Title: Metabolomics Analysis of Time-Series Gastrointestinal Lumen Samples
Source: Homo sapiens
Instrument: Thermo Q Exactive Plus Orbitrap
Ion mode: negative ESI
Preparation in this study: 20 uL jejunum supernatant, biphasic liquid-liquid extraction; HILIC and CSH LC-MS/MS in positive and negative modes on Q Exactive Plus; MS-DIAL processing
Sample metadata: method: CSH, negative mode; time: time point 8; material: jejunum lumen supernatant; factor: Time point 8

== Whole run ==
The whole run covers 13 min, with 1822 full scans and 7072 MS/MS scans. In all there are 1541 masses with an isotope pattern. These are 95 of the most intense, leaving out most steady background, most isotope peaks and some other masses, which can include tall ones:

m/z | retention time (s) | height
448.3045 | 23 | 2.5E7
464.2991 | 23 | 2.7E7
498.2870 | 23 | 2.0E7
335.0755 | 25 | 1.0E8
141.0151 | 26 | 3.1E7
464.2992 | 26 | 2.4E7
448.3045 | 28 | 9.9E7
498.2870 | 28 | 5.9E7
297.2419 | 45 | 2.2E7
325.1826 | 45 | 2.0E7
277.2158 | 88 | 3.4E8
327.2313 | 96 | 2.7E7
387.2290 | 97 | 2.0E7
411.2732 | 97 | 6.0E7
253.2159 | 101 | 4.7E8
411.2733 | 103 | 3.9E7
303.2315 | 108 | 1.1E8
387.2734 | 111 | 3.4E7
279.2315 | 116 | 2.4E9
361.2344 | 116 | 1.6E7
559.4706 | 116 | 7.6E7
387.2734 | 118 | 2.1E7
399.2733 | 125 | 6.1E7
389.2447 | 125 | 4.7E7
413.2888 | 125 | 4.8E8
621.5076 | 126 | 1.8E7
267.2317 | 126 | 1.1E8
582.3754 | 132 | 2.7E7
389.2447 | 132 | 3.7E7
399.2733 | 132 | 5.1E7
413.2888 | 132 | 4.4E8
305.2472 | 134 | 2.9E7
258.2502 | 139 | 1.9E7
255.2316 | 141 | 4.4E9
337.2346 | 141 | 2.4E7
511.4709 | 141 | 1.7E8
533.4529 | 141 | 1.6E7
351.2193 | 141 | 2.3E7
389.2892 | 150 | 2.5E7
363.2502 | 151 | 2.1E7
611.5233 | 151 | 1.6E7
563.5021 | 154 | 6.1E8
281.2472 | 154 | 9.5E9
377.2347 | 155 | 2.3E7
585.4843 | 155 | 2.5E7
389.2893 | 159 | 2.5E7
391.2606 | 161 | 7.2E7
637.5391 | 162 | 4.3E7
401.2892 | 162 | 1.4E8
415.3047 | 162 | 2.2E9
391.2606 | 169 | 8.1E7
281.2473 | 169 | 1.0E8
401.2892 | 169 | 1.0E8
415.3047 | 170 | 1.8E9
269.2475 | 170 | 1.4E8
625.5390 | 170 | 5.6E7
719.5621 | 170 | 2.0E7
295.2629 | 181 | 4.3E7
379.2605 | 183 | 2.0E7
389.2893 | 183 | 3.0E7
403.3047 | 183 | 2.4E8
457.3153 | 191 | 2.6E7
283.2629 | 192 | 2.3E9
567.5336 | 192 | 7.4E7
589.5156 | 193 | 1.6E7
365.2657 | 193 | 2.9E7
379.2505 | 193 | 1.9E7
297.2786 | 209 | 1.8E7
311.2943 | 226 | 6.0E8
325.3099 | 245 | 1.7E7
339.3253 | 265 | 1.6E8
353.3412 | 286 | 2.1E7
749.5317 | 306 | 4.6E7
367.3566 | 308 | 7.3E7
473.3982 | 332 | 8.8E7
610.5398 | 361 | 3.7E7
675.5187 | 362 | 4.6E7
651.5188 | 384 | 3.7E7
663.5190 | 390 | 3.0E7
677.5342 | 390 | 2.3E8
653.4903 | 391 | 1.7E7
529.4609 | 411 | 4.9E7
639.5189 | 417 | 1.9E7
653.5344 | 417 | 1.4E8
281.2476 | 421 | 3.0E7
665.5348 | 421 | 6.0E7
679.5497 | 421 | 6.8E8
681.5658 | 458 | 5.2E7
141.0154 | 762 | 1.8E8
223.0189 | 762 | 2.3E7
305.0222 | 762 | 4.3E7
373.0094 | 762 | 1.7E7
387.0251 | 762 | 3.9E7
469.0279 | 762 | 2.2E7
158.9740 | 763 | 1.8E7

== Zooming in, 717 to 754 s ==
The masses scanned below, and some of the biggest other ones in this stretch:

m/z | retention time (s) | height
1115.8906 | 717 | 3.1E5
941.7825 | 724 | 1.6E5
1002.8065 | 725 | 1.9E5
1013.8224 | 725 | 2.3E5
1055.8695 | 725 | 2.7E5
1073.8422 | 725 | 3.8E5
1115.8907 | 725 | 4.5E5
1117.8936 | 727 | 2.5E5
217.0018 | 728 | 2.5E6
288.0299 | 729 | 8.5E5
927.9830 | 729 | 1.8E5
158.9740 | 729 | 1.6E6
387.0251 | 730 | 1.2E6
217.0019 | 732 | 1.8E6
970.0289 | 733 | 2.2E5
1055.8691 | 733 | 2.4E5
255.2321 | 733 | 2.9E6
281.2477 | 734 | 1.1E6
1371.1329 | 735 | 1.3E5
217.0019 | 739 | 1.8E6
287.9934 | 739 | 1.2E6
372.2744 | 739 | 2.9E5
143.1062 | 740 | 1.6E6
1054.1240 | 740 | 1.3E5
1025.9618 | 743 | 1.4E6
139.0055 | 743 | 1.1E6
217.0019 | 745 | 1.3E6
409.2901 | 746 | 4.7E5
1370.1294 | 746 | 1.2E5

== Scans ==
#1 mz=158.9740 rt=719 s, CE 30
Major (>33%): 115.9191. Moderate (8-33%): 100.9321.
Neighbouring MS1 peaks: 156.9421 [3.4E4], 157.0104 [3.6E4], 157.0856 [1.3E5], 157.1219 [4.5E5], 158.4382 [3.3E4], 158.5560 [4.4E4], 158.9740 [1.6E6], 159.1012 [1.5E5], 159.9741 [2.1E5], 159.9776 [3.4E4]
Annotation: Reads as inorganic or metal-containing ion. (p = 0.80)

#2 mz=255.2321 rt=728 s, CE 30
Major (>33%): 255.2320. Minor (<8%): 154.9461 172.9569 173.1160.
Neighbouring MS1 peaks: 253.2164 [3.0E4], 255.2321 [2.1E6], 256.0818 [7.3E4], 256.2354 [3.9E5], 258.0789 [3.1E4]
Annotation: Tentative composition C16H31O2-.

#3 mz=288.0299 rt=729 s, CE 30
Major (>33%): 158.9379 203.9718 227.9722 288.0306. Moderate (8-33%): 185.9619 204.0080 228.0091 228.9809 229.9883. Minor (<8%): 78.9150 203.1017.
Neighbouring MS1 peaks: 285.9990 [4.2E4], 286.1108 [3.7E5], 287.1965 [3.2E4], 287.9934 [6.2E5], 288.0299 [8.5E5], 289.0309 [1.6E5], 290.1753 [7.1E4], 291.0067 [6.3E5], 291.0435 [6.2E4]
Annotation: Reads as inorganic or metal-containing ion. (p = 0.80)

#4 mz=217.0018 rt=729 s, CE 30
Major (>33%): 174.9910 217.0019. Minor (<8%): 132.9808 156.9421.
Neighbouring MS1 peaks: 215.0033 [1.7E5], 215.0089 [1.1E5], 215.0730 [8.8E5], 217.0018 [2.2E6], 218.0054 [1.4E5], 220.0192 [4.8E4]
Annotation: Losses from the precursor: C2H2O to 174.9910. Candidate ion formulas, none certain: C7H6ClN2O4-, score 0.24.

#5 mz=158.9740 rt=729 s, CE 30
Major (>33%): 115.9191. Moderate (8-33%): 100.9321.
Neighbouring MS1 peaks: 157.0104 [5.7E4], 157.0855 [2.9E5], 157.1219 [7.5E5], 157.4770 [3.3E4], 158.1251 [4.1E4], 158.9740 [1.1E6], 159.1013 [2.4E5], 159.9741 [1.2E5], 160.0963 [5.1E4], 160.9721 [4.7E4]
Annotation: Reads as inorganic or metal-containing ion. (p = 0.80)

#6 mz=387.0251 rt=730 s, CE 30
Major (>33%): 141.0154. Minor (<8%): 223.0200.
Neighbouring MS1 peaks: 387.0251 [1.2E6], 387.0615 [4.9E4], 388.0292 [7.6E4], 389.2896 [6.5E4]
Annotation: Reads as salt cluster ion (C10H15O10Na4-). (p = 0.79)

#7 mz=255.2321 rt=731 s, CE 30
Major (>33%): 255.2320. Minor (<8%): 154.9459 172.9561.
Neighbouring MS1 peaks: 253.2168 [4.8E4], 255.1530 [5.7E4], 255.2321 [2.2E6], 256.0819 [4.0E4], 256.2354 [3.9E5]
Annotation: Tentative composition C16H31O2-.

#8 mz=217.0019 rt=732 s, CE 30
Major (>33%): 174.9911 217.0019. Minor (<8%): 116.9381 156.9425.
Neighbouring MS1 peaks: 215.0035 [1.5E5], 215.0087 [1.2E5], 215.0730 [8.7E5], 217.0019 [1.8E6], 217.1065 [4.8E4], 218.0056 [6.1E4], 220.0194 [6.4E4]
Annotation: Losses from the precursor: C2H2O to 174.9911. Candidate ion formulas, none certain: C4H11O6P2-, score 0.35.

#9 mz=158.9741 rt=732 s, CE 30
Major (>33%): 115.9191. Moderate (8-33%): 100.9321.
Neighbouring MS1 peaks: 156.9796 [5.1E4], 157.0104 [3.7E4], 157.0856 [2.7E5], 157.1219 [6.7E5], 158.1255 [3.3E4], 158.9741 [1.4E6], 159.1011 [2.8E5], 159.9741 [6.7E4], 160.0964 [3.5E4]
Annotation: Reads as inorganic or metal-containing ion. (p = 0.80)

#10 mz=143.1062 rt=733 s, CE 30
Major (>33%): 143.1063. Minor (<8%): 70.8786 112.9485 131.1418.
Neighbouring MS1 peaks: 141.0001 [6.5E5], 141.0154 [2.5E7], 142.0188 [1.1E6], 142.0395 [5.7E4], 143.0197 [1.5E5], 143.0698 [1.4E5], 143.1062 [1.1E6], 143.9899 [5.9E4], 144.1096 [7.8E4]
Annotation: Tentative composition C8H15O2-.

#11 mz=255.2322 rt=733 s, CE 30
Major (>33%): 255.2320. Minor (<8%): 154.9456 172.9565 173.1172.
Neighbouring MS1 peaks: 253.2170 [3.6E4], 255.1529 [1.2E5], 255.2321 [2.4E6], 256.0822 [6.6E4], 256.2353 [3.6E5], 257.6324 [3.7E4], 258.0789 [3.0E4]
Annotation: Tentative composition C16H31O2-.

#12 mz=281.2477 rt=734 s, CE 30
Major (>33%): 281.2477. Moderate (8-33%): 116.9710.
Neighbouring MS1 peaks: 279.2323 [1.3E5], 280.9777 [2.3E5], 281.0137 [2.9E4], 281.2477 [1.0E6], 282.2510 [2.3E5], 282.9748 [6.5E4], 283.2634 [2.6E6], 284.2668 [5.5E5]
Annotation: Tentative composition C18H33O2-.

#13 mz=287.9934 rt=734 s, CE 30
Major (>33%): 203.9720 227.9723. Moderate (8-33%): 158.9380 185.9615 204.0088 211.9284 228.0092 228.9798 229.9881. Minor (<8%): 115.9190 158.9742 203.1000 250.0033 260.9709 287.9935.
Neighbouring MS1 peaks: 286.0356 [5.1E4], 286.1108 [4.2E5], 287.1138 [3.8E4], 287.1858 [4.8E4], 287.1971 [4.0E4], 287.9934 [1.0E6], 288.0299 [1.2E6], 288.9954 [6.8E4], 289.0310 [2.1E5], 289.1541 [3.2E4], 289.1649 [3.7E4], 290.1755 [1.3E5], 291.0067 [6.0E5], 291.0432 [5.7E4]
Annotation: Reads as inorganic or metal-containing ion. (p = 0.80) The spectrum may be mixed.

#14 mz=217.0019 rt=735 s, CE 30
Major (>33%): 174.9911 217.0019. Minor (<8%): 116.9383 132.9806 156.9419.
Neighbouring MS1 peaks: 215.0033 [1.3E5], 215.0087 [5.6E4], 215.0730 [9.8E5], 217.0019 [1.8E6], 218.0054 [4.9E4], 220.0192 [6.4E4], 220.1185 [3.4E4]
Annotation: Losses from the precursor: C2H2O to 174.9911. Candidate ion formulas, none certain: C4H11O6P2-, score 0.49.

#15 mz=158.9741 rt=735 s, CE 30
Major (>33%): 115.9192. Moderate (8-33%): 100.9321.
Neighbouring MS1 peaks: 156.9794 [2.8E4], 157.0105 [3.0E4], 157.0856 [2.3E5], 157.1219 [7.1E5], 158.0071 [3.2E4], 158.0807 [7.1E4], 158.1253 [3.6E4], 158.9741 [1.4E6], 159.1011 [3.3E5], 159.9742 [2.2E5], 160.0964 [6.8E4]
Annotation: Reads as inorganic or metal-containing ion. (p = 0.80)

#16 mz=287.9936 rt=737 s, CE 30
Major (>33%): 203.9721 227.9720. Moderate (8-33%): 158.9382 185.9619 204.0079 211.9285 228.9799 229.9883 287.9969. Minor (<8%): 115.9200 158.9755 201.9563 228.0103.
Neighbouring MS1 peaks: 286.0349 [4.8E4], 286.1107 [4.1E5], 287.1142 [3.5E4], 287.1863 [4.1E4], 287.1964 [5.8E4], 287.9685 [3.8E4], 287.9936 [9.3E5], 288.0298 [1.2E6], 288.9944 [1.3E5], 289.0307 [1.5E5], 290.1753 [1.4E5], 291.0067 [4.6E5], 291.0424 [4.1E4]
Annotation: Reads as inorganic or metal-containing ion. (p = 0.80) The spectrum may be mixed.

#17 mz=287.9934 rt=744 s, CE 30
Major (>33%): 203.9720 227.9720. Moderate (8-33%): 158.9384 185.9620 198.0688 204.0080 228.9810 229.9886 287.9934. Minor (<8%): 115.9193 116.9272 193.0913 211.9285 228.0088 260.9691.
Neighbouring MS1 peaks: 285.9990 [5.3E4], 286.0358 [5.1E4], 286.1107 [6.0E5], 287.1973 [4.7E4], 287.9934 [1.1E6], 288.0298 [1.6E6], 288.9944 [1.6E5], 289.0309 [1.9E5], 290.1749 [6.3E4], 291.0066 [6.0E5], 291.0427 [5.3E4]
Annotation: Reads as inorganic or metal-containing ion. (p = 0.80) The spectrum may be mixed.

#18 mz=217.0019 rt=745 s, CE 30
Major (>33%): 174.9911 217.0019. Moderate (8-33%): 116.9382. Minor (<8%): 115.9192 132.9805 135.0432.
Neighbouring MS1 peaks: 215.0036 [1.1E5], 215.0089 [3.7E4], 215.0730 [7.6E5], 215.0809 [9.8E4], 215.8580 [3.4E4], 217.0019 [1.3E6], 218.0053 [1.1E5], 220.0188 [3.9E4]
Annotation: Losses from the precursor: C2H2O to 174.9911. Candidate ion formulas, none certain: C4H11O6P2-, score 0.46.

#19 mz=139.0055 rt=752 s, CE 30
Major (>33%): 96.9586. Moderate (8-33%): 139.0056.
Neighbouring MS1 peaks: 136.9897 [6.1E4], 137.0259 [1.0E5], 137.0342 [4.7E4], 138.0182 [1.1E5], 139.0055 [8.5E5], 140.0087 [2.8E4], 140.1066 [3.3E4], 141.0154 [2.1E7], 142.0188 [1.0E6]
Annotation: Likely formula C3H8O4S ([M-H]-, ion C3H7O4S-). (p = 0.99).
Possible structures for C3H8O4S [M-H]- (probability): propan-2-yl hydrogen sulfate, CC(C)OS(=O)(=O)O (0.26); propyl hydrogen sulfate, CCCOS(=O)(=O)O (0.19); not listed (0.55)
Fragment ions: 96.9586: HO4S-; 139.0056: C3H7O4S- (precursor)

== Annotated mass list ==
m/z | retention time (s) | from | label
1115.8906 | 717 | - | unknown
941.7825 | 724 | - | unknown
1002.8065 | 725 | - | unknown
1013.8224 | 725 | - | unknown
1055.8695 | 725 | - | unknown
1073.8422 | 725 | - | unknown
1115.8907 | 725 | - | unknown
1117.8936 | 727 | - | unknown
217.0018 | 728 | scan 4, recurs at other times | unknown (perhaps background, or a peak's tail)
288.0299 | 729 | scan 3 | probably an inorganic or metal-containing ion
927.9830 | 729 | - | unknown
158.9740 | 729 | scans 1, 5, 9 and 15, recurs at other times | probably an inorganic or metal-containing ion (perhaps background, or a peak's tail)
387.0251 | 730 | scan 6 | probably a salt cluster ion
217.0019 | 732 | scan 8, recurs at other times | unknown (perhaps background, or a peak's tail)
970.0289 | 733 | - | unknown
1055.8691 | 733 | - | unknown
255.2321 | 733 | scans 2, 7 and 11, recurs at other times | tentatively C16H31O2- (perhaps background, or a peak's tail)
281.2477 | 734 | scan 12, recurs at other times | tentatively C18H33O2- (perhaps background, or a peak's tail)
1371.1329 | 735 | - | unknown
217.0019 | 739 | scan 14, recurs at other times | unknown (perhaps background, or a peak's tail)
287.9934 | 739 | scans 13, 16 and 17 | probably an inorganic or metal-containing ion
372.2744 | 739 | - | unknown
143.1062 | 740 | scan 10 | tentatively C8H15O2-
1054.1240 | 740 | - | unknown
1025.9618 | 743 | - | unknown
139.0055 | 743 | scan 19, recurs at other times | probably C3H8O4S [M-H]- (perhaps background, or a peak's tail)
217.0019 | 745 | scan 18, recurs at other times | unknown (perhaps background, or a peak's tail)
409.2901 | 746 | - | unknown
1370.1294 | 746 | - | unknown